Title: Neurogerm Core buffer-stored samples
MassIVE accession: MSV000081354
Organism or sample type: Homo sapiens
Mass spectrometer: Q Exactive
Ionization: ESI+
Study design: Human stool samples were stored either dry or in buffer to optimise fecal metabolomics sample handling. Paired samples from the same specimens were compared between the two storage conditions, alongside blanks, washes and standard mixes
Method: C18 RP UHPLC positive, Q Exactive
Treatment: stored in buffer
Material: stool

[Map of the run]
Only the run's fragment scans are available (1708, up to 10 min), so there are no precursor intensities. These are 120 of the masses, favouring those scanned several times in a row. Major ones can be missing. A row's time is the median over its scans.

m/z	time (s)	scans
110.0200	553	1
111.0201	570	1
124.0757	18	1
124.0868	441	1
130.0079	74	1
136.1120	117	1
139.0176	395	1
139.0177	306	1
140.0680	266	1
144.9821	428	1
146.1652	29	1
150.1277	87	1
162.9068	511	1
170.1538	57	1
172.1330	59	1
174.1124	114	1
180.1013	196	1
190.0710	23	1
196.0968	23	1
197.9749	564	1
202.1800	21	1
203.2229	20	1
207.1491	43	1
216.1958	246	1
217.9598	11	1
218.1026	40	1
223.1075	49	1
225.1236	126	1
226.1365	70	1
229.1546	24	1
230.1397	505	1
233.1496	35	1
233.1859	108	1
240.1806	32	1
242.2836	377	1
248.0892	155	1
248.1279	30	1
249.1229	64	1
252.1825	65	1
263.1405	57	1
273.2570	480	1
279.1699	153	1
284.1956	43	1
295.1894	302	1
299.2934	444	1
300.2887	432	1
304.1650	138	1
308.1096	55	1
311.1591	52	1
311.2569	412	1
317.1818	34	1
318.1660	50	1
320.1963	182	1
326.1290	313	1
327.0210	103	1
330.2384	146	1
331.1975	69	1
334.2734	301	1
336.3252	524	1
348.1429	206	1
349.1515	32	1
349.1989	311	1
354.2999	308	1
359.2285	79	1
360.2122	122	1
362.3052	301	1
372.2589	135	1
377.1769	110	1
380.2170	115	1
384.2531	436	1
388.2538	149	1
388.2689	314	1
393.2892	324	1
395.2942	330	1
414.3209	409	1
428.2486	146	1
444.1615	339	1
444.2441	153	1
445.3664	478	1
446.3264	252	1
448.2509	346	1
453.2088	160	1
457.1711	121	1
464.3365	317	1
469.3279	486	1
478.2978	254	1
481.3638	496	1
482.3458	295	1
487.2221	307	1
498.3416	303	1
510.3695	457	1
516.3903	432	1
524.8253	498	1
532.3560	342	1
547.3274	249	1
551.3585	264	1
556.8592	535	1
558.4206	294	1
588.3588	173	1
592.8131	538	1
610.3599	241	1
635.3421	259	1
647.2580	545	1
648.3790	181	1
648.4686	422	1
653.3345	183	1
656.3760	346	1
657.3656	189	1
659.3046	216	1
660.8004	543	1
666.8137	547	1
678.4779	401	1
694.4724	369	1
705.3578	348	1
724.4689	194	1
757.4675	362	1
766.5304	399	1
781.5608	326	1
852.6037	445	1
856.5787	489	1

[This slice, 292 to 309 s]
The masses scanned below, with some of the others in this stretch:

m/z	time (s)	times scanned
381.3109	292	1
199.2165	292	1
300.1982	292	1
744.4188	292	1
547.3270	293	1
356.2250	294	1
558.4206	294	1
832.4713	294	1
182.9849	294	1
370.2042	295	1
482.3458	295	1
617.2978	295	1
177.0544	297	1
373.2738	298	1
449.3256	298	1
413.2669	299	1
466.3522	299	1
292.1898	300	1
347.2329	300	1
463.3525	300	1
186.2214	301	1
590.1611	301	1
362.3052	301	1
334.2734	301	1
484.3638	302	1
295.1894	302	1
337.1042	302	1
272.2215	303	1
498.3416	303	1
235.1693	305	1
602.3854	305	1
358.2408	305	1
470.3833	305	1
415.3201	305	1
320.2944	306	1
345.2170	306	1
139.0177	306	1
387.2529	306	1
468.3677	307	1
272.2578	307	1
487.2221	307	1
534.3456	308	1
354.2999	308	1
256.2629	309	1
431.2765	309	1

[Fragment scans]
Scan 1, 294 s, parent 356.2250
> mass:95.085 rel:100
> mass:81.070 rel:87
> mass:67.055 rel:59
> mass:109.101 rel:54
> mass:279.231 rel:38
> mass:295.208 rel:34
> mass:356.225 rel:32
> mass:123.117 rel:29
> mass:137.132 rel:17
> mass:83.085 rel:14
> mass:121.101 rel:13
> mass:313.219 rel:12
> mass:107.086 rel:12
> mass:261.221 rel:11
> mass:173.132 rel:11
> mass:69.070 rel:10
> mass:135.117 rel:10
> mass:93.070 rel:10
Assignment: Composition C19H34NO3S+; not identified further. (p = 0.97).
Assigned peaks:
67.055 = C5H7+
69.070 = C5H9+
81.070 = C6H9+
83.085 = C6H11+
93.070 = C7H9+
95.085 = C7H11+
107.086 = C8H11+
109.101 = C8H13+
121.101 = C9H13+
123.117 = C9H15+
135.117 = C10H15+
137.132 = C10H17+
173.132 = C13H17+
261.221 = C18H29O+
279.231 = C18H31O2+
295.208 = C18H31OS+
313.219 = C18H33O2S+
356.225 = C19H34NO3S+ (precursor)

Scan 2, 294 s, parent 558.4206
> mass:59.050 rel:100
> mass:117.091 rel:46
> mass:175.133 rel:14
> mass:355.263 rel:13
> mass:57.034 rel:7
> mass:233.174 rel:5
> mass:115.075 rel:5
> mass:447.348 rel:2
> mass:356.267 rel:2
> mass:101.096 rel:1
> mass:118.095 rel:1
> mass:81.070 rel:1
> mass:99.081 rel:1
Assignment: PPG (9), CC(O)COC(C)COC(C)COC(C)COC(C)COC(C)COC(C)COC(C)COC(C)CO; C27H56O10, [M+NH4]+. No standard was run. (p = 0.97). Class: Organooxygen compounds.
Structure candidates for C27H56O10 [M+NH4]+, most likely first:
PPG (9), CC(O)COC(C)COC(C)COC(C)COC(C)COC(C)COC(C)COC(C)COC(C)CO (0.97)
something else (0.03)
Assigned peaks:
57.034 = C3H5O+
59.050 = C3H7O+
115.075 = C6H11O2+
117.091 = C6H13O2+
175.133 = C9H19O3+
233.174 = C12H25O4+

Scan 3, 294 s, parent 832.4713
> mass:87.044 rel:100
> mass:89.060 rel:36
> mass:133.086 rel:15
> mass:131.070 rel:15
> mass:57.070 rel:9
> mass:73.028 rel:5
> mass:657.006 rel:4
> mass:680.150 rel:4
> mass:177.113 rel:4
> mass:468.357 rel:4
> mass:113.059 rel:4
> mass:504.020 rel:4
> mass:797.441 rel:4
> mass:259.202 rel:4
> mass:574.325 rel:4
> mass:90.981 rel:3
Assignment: By mass alone: 133.086 C6H13O3+, 89.060 C4H9O2+, 87.044 C4H7O2+, 57.070 C4H9+. Possible markers: 133.086 (polyethylene glycol unit), 89.060 (polyethylene glycol unit).

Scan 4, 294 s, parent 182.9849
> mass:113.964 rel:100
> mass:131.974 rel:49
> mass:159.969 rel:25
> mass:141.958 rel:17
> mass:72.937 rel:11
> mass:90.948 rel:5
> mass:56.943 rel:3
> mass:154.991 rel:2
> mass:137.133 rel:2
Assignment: Likely inorganic or metal-containing ion. (p = 0.80)

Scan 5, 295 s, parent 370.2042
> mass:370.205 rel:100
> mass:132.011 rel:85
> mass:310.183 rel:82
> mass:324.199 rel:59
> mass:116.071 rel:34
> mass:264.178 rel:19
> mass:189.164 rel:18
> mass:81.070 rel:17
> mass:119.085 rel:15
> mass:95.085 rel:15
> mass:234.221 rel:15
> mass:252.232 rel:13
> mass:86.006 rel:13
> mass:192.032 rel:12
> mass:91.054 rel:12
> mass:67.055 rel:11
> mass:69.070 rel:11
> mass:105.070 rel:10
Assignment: Ion C19H32NO4S+, likely [M+H]+ of C19H31NO4S; structure open. (p = 0.88). Class: Carboxylic acids and derivatives.
Assigned peaks:
67.055 = C5H7+
69.070 = C5H9+
81.070 = C6H9+
86.006 = C3H4NS+
91.054 = C7H7+
95.085 = C7H11+
105.070 = C8H9+
116.071 = C5H10NO2+
119.085 = C9H11+
132.011 = C4H6NO2S+
189.164 = C14H21+
192.032 = C6H10NO4S+
234.221 = C16H28N+
252.232 = C16H30NO+
264.178 = C16H26NS+
310.183 = C17H28NO2S+
324.199 = C18H30NO2S+
370.205 = C19H32NO4S+ (precursor)

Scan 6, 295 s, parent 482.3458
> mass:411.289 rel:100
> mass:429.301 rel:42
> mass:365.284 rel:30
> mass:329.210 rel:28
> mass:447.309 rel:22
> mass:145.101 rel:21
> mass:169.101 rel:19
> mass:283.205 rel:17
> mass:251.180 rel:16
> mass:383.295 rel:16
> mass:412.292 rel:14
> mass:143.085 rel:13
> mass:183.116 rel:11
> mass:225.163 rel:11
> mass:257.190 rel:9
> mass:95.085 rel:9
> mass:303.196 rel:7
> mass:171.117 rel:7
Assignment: Ion C27H48NO6+, likely [M+NH4]+ of C27H44O6; structure open. (p = 0.95). Class: Steroids and steroid derivatives.
Structure candidates for C27H44O6 [M+NH4]+, most likely first:
Ecdysone, CC(C(O)CCC(C)(C)O)C1CCC2(O)C3=CC(=O)C4CC(O)C(O)CC4(C)C3CCC12C (0.15)
Ponasterone A, CC(C)CCC(O)C(C)(O)C1CCC2(O)C3=CC(=O)C4CC(O)C(O)CC4(C)C3CCC12C (0.08)
CC(=CCCC(C)C1CCC2C3C(O)CC4CC(O)CC(O)C4(C)C3CC(O)C12C)C(=O)O (0.03)
something else (0.74)
Assigned peaks:
95.085 = C7H11+
143.085 = C11H11+
145.101 = C11H13+
169.101 = C13H13+
171.117 = C13H15+
183.116 = C14H15+
225.163 = C17H21+
251.180 = C19H23+
257.190 = C18H25O+
365.284 = C26H37O+
383.295 = C26H39O2+
411.289 = C27H39O3+
429.301 = C27H41O4+
447.309 = C27H43O5+

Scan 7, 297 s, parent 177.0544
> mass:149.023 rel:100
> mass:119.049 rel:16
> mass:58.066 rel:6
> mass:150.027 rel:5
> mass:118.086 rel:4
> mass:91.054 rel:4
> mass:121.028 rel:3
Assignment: Composition C10H9O3+; not identified further. (p = 0.96).
Assigned peaks:
119.049 = C8H7O+
149.023 = C8H5O3+

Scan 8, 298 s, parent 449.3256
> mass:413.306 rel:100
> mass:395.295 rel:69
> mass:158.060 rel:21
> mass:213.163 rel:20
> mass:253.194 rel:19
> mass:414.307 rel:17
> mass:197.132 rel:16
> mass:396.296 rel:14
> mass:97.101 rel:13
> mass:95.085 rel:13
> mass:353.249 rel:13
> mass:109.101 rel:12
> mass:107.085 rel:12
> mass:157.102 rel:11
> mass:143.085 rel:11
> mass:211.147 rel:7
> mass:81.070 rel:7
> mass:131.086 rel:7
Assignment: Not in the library, but it fragments like trihydroxycholestanoic acid (CC(CCCC(C)C1CCC2C3C(O)CC4CC(O)CCC4(C)C3CC(O)C12C)C(=O)O) offset by -2.0157 = -H2. Formula C27H44O5, [M+H]+. The link is tentative.
Assigned peaks:
81.070 = C6H9+
95.085 = C7H11+
97.101 = C7H13+
107.085 = C8H11+
109.101 = C8H13+
131.086 = C10H11+
143.085 = C11H11+
157.102 = C12H13+
197.132 = C15H17+
211.147 = C16H19+
213.163 = C16H21+
395.295 = C27H39O2+
413.306 = C27H41O3+

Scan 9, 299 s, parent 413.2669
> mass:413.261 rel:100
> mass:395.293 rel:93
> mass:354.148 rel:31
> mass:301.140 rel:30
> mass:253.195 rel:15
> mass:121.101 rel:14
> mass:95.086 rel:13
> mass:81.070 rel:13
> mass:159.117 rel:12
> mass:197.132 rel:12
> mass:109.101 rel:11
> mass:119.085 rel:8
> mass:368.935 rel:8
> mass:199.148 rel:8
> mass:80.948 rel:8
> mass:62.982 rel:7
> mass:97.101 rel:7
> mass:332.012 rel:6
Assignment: By mass alone: 159.117 C12H15+, 121.101 C9H13+, 119.085 C9H11+, 109.101 C8H13+, 97.101 C7H13+, 95.086 C7H11+, 81.070 C6H9+.

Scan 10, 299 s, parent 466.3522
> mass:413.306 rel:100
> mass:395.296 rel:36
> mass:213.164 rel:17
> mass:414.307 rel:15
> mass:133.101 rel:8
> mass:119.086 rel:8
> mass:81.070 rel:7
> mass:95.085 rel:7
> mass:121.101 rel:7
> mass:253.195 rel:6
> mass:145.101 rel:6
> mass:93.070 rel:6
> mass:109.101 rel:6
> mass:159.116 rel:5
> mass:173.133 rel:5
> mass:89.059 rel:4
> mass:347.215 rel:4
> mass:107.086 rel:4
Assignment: Appears at about the same time as scan 8, and together they fit one molecule, C27H44O5, as [M+H]+ there and [M+NH4]+ here. The ion is then C27H48NO5+.
Assigned peaks:
81.070 = C6H9+
93.070 = C7H9+
95.085 = C7H11+
107.086 = C8H11+
109.101 = C8H13+
119.086 = C9H11+
121.101 = C9H13+
133.101 = C10H13+
145.101 = C11H13+
159.116 = C12H15+
173.133 = C13H17+
213.164 = C16H21+
253.195 = C19H25+
395.296 = C27H39O2+
413.306 = C27H41O3+

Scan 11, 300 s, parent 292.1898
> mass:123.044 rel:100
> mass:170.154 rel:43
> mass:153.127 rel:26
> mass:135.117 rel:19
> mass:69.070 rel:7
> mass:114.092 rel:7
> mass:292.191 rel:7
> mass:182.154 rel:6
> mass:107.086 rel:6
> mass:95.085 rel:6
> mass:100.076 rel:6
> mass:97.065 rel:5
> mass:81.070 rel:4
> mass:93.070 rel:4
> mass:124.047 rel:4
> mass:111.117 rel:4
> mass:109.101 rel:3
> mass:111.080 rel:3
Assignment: Tentatively N-[(3,4-dihydroxyphenyl)methyl]-8-methylnon-6-enamide, CC(C)C=CCCCCC(=O)NCc1ccc(O)c(O)c1 (C17H25NO3, [M+H]+). (p = 0.61).
Structure candidates for C17H25NO3 [M+H]+, most likely first:
N-[(3,4-dihydroxyphenyl)methyl]-8-methylnon-6-enamide, CC(C)C=CCCCCC(=O)NCc1ccc(O)c(O)c1 (0.61)
something else (0.39)
Assigned peaks:
69.070 = C5H9+
81.070 = C6H9+
95.085 = C7H11+
97.065 = C6H9O+
100.076 = C5H10NO+
107.086 = C8H11+
114.092 = C6H12NO+
123.044 = C7H7O2+
135.117 = C10H15+
153.127 = C10H17O+
170.154 = C10H20NO+
182.154 = C11H20NO+
292.191 = C17H26NO3+ (precursor)

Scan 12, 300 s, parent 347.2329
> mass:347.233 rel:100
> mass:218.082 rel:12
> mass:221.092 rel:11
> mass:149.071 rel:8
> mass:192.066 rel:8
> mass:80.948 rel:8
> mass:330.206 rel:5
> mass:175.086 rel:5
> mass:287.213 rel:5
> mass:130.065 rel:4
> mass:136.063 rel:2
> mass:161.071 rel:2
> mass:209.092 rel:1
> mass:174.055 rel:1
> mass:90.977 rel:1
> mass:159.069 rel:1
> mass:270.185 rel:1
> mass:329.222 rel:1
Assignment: Ion C20H31N2O3+, likely [M+H]+ of C20H30N2O3; structure open. (p = 0.88).
Assigned peaks:
130.065 = C9H8N+
136.063 = C7H8N2O+•
149.071 = C8H9N2O+
159.069 = C10H9NO+•
161.071 = C9H9N2O+
174.055 = C10H8NO2+
175.086 = C10H11N2O+
192.066 = C10H10NO3+
209.092 = C10H13N2O3+
218.082 = C12H12NO3+
221.092 = C11H13N2O3+
270.185 = C18H24NO+
287.213 = C18H27N2O+
329.222 = C20H29N2O2+
330.206 = C20H28NO3+
347.233 = C20H31N2O3+ (precursor)

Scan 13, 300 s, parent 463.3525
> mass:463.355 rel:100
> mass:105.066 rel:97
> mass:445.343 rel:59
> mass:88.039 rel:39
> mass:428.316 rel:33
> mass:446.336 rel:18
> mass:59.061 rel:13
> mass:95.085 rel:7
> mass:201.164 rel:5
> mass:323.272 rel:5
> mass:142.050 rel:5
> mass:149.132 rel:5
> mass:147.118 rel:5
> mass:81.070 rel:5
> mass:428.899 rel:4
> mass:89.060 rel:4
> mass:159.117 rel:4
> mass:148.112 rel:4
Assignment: Composition C27H47N2O4+; not identified further. (p = 0.99). Class: Steroids and steroid derivatives.
Assigned peaks:
59.061 = C2H7N2+
81.070 = C6H9+
88.039 = C3H6NO2+
95.085 = C7H11+
105.066 = C3H9N2O2+
142.050 = C6H8NO3+
147.118 = C11H15+
148.112 = C10H14N+
149.132 = C11H17+
159.117 = C12H15+
201.164 = C15H21+
323.272 = C24H35+
428.316 = C27H42NO3+
445.343 = C27H45N2O3+
463.355 = C27H47N2O4+ (precursor)

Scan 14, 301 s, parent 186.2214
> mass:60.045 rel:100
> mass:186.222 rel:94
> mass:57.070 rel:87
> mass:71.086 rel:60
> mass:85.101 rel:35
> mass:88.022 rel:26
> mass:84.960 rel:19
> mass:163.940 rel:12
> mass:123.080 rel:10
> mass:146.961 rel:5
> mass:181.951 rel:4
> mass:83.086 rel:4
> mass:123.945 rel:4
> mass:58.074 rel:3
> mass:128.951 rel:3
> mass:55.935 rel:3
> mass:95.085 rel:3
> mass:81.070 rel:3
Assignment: Ion formula probably C12H28N+. This spectrum alone may not be enough to confirm it. (p = 0.83).
Assigned peaks:
57.070 = C4H9+
71.086 = C5H11+
85.101 = C6H13+
186.222 = C12H28N+ (precursor)

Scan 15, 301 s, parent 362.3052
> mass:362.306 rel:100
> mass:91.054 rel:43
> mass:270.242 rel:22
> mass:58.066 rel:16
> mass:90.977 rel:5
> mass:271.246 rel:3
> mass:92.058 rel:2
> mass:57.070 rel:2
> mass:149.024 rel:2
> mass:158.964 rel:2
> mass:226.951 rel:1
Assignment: Likely C[N+](C)(CCCCCCCCCCCCCC(=O)O)Cc1ccccc1 or a close isomer (C23H40NO2, [M]+). (p = 0.77). Class: Benzene and substituted derivatives.
Assigned peaks:
57.070 = C4H9+
58.066 = C3H8N+
91.054 = C7H7+
270.242 = C16H32NO2+
362.306 = C23H40NO2+ (precursor)

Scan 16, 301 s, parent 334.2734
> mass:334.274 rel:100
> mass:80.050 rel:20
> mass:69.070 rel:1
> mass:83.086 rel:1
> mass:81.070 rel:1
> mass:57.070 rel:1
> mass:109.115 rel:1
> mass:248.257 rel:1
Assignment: Likely 16-pyridin-1-ium-1-ylhexadecanoic acid, O=C(O)CCCCCCCCCCCCCCC[n+]1ccccc1 or a close isomer (C21H36NO2, [M]+). (p = 0.72).
Assigned peaks:
69.070 = C5H9+
80.050 = C5H6N+
81.070 = C6H9+
83.086 = C6H11+
334.274 = C21H36NO2+ (precursor)

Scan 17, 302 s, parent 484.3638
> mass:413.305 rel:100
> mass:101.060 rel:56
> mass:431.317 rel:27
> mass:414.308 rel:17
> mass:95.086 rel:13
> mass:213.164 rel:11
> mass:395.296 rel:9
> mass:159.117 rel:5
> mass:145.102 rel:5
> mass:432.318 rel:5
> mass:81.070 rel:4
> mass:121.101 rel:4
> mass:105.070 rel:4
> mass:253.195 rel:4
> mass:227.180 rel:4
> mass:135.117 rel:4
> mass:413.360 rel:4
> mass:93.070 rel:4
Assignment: Ion C27H50NO6+, likely [M+NH4]+ of C27H46O6; structure open. (p = 0.93). Class: Steroids and steroid derivatives.
Structure candidates for C27H46O6 [M+NH4]+, most likely first:
CC(CCC(O)C(C)C(=O)O)C1CCC2C3C(O)CC4CC(O)CCC4(C)C3CC(O)C12C (0.13)
CC(CCCC(C)(O)C(=O)O)C1CCC2C3C(O)CC4CC(O)CCC4(C)C3CC(O)C12C (0.11)
CC(CCC(O)C(C)C(=O)O)C1C(O)CC2C3C(O)CC4CC(O)CCC4(C)C3CCC21C (0.03)
something else (0.73)
Assigned peaks:
81.070 = C6H9+
95.086 = C7H11+
101.060 = C5H9O2+
105.070 = C8H9+
121.101 = C9H13+
145.102 = C11H13+
159.117 = C12H15+
213.164 = C16H21+
253.195 = C19H25+
395.296 = C27H39O2+
413.305 = C27H41O3+
431.317 = C27H43O4+

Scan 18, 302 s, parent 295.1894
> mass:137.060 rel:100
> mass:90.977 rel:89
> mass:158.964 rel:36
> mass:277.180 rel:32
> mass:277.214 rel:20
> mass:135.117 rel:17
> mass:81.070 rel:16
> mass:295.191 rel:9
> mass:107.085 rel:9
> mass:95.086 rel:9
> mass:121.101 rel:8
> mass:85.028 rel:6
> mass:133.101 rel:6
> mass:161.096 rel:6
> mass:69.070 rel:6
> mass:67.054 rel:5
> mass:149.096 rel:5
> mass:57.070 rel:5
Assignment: Composition C17H27O4+; not identified further. (p = 0.99).
Assigned peaks:
57.070 = C4H9+
67.054 = C5H7+
69.070 = C5H9+
81.070 = C6H9+
85.028 = C4H5O2+
95.086 = C7H11+
107.085 = C8H11+
121.101 = C9H13+
133.101 = C10H13+
135.117 = C10H15+
137.060 = C8H9O2+
149.096 = C10H13O+
161.096 = C11H13O+
277.180 = C17H25O3+
295.191 = C17H27O4+ (precursor)

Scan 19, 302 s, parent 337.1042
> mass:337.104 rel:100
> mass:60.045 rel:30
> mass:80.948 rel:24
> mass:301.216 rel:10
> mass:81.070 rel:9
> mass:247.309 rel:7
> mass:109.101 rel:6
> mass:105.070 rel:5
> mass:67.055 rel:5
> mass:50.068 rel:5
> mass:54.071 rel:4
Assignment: Ion formula probably C18H18NaO5+. This spectrum alone may not be enough to confirm it.

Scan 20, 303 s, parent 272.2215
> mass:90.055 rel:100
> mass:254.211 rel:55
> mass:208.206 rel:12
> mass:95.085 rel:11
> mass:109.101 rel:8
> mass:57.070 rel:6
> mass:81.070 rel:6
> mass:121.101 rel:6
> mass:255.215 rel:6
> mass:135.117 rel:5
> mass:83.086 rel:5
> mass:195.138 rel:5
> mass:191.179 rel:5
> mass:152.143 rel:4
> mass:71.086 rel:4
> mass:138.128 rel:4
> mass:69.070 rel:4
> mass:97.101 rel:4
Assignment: Ion C15H30NO3+, likely [M+H]+ of C15H29NO3; structure open. (p = 0.98).
Assigned peaks:
57.070 = C4H9+
71.086 = C5H11+
81.070 = C6H9+
83.086 = C6H11+
90.055 = C3H8NO2+
95.085 = C7H11+
109.101 = C8H13+
121.101 = C9H13+
135.117 = C10H15+
138.128 = C9H16N+
152.143 = C10H18N+
191.179 = C14H23+
195.138 = C12H19O2+
208.206 = C14H26N+
254.211 = C15H28NO2+

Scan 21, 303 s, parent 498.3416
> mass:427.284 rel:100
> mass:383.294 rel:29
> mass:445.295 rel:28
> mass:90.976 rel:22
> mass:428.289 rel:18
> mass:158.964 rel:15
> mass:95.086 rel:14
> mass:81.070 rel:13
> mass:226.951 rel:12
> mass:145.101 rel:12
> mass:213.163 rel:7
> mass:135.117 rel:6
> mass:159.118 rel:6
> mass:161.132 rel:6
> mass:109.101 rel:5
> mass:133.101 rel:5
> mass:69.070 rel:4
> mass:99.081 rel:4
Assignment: Ion C27H48NO7+, likely [M+NH4]+ of C27H44O7; structure open. (p = 0.93). Class: Steroids and steroid derivatives.
Structure candidates for C27H44O7 [M+NH4]+, most likely first:
CC(CCCC(C(=O)O)C(=O)O)C1CCC2C3C(O)CC4CC(O)CCC4(C)C3CC(O)C12C (in silico) (0.13)
something else (0.87)
Assigned peaks:
69.070 = C5H9+
81.070 = C6H9+
95.086 = C7H11+
99.081 = C6H11O+
109.101 = C8H13+
133.101 = C10H13+
135.117 = C10H15+
145.101 = C11H13+
161.132 = C12H17+
213.163 = C16H21+
383.294 = C26H39O2+
427.284 = C27H39O4+
445.295 = C27H41O5+

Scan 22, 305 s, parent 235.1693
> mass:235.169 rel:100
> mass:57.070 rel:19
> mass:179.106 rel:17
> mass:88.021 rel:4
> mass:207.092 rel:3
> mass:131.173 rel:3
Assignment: [M+H]+ of C15H22O2; a weak lead is 3,5-Ditert-butyl-4-hydroxybenzaldehyde, CC(C)(C)c1cc(C=O)cc(C(C)(C)C)c1O or something close to it. (p = 0.52).
Structure candidates for C15H22O2 [M+H]+, most likely first:
3,5-Ditert-butyl-4-hydroxybenzaldehyde, CC(C)(C)c1cc(C=O)cc(C(C)(C)C)c1O (0.41)
3,5-Di-tert-butylsalicylaldehyde, CC(C)(C)c1cc(C=O)c(O)c(C(C)(C)C)c1 (0.10)
something else (0.49)
Assigned peaks:
57.070 = C4H9+
179.106 = C11H15O2+
235.169 = C15H23O2+ (precursor)

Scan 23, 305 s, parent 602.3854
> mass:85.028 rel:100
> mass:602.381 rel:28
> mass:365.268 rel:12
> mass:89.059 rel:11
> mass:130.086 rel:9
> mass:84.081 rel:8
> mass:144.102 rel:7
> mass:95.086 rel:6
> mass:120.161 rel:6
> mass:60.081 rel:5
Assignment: Formula candidates: C38H52NO5+, score 0.11. By mass alone: 144.102 C7H14NO2+, 95.086 C7H11+, 89.059 C4H9O2+, 85.028 C4H5O2+, 84.081 C5H10N+, 60.081 C3H10N+. Possible markers: 85.028 (the acylcarnitine marker).

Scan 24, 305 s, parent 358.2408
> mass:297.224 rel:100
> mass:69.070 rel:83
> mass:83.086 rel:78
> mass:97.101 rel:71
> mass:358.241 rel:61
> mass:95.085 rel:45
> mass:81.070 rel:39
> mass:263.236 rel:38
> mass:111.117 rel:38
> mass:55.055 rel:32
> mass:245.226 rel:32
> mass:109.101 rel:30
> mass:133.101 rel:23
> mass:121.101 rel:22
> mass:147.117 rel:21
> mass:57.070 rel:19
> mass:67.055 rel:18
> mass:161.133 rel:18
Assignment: C19H36NO3S+ fits the precursor's mass; [M+H]+ of C19H35NO3S. Structure not assigned.
Assigned peaks:
55.055 = C4H7+
57.070 = C4H9+
67.055 = C5H7+
69.070 = C5H9+
81.070 = C6H9+
83.086 = C6H11+
95.085 = C7H11+
97.101 = C7H13+
109.101 = C8H13+
111.117 = C8H15+
121.101 = C9H13+
133.101 = C10H13+
147.117 = C11H15+
161.133 = C12H17+
245.226 = C18H29+
263.236 = C18H31O+
297.224 = C18H33OS+
358.241 = C19H36NO3S+ (precursor)

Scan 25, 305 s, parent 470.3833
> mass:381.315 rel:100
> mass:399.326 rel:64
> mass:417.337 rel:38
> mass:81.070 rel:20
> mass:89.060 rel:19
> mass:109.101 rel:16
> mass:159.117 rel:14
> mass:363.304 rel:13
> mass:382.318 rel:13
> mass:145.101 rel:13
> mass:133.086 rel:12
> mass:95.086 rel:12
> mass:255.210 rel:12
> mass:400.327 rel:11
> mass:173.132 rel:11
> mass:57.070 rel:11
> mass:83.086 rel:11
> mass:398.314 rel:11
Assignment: Ion C27H52NO5+, likely [M+NH4]+ of C27H48O5; structure open. (p = 0.96). Class: Steroids and steroid derivatives.
Assigned peaks:
57.070 = C4H9+
81.070 = C6H9+
83.086 = C6H11+
95.086 = C7H11+
109.101 = C8H13+
145.101 = C11H13+
159.117 = C12H15+
173.132 = C13H17+
255.210 = C19H27+
381.315 = C27H41O+
399.326 = C27H43O2+
417.337 = C27H45O3+

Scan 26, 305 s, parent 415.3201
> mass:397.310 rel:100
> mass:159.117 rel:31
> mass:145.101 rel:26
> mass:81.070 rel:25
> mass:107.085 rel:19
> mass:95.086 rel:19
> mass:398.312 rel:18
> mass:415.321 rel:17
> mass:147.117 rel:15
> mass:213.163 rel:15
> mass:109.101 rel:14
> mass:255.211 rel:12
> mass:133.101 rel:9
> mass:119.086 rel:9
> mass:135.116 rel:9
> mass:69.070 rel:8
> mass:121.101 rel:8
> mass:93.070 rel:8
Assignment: Composition C27H43O3+; not identified further. (p = 1.00). Class: Steroids and steroid derivatives.
Assigned peaks:
69.070 = C5H9+
81.070 = C6H9+
93.070 = C7H9+
95.086 = C7H11+
107.085 = C8H11+
109.101 = C8H13+
119.086 = C9H11+
121.101 = C9H13+
133.101 = C10H13+
135.116 = C10H15+
145.101 = C11H13+
147.117 = C11H15+
159.117 = C12H15+
213.163 = C16H21+
255.211 = C19H27+
397.310 = C27H41O2+
415.321 = C27H43O3+ (precursor)

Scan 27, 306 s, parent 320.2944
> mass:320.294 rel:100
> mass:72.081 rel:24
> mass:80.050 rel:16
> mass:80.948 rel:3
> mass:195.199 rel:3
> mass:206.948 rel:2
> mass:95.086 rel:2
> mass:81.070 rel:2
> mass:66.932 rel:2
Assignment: Ion formula probably C21H38NO+. (p = 0.78).
Assigned peaks:
72.081 = C4H10N+
80.050 = C5H6N+
81.070 = C6H9+
95.086 = C7H11+
320.294 = C21H38NO+ (precursor)

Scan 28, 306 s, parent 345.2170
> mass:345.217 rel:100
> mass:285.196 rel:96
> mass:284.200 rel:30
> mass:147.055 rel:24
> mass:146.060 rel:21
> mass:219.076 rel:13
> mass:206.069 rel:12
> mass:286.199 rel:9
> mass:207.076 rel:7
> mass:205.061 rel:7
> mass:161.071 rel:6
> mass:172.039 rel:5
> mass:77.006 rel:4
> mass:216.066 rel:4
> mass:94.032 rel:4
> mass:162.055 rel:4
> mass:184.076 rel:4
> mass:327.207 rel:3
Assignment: Ion C20H29N2O3+, likely [M+H]+ of C20H28N2O3; structure open. (p = 0.86).
Assigned peaks:
146.060 = C9H8NO+
147.055 = C8H7N2O+
161.071 = C9H9N2O+
162.055 = C9H8NO2+
172.039 = C10H6NO2+
205.061 = C10H9N2O3+
206.069 = C10H10N2O3+•
207.076 = C10H11N2O3+
216.066 = C12H10NO3+
219.076 = C11H11N2O3+
284.200 = C19H26NO+
285.196 = C18H25N2O+
345.217 = C20H29N2O3+ (precursor)

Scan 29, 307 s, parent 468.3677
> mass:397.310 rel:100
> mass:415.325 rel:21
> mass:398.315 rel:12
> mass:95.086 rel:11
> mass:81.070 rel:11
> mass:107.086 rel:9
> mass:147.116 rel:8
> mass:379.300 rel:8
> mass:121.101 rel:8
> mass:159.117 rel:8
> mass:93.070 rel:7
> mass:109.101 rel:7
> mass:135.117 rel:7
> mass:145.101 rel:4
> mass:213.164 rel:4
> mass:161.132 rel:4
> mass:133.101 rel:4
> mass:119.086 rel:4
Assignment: trihydroxycholestanoic acid, C27H46O5, [M+NH4]+, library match (level 2). SMILES CC(CCCC(C)C1CCC2C3C(O)CC4CC(O)CCC4(C)C3CC(O)C12C)C(=O)O. Class: Lipids and lipid-like molecules > Steroids and steroid derivatives.
Assigned peaks:
81.070 = C6H9+
93.070 = C7H9+
95.086 = C7H11+
107.086 = C8H11+
109.101 = C8H13+
119.086 = C9H11+
121.101 = C9H13+
133.101 = C10H13+
135.117 = C10H15+
145.101 = C11H13+
147.116 = C11H15+
159.117 = C12H15+
161.132 = C12H17+
213.164 = C16H21+
379.300 = C27H39O+
397.310 = C27H41O2+

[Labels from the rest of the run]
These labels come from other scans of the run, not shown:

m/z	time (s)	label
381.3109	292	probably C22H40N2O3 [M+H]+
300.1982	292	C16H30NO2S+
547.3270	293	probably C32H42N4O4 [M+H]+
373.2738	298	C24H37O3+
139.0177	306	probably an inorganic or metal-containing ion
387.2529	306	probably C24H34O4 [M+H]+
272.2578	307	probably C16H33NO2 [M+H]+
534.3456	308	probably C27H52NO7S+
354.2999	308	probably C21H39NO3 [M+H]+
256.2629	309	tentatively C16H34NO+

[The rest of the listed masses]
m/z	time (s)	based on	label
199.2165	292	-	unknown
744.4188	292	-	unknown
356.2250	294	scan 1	C19H34NO3S+
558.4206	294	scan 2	PPG (9), C27H56O10 [M+NH4]+, usually a lab contaminant
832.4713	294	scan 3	unknown
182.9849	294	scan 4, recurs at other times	probably an inorganic or metal-containing ion (perhaps background, or a peak's tail)
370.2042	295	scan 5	probably C19H31NO4S [M+H]+
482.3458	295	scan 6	probably C27H44O6 [M+NH4]+
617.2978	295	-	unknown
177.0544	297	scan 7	C10H9O3+
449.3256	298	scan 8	probably C27H44O5 [M+H]+
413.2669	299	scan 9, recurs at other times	unknown (perhaps background, or a peak's tail)
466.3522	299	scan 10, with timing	probably [M+NH4]+ of the molecule that gives 449.3256 (C27H44O5)
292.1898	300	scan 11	tentatively N-[(3,4-dihydroxyphenyl)methyl]-8-methylnon-6-enamide, C17H25NO3 [M+H]+
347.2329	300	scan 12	probably C20H30N2O3 [M+H]+
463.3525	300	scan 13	C27H47N2O4+
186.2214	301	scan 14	tentatively C12H28N+
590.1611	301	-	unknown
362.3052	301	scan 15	likely C[N+](C)(CCCCCCCCCCCCCC(=O)O)Cc1ccccc1 or an isomer, C23H40NO2 [M]+
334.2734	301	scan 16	likely 16-pyridin-1-ium-1-ylhexadecanoic acid or an isomer, C21H36NO2 [M]+
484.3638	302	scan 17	probably C27H46O6 [M+NH4]+
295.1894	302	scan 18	C17H27O4+
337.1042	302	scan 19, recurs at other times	tentatively C18H18NaO5+ (perhaps background, or a peak's tail)
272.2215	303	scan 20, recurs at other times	probably C15H29NO3 [M+H]+ (perhaps background, or a peak's tail)
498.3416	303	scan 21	probably C27H44O7 [M+NH4]+
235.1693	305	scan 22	tentatively 3,5-Ditert-butyl-4-hydroxybenzaldehyde or an isomer, C15H22O2 [M+H]+, usually a lab contaminant
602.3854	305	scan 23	unknown
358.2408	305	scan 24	probably C19H35NO3S [M+H]+
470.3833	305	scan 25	probably C27H48O5 [M+NH4]+
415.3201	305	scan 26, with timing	probably [M+H-2H2O]+ of the molecule that gives 468.3677 (putatively trihydroxycholestanoic acid)
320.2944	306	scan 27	tentatively C21H38NO+
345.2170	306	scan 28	probably C20H28N2O3 [M+H]+
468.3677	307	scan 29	putatively trihydroxycholestanoic acid, C27H46O5 [M+NH4]+
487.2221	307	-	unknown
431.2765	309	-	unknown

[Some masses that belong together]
- At 298 s, 2 masses probably come from one molecule, C27H44O5: 449.3256 [M+H]+ and 466.3522 [M+NH4]+.
- At 307 s, 2 masses probably come from one molecule, putatively trihydroxycholestanoic acid (C27H46O5): 468.3677 [M+NH4]+ and 415.3201 [M+H-2H2O]+.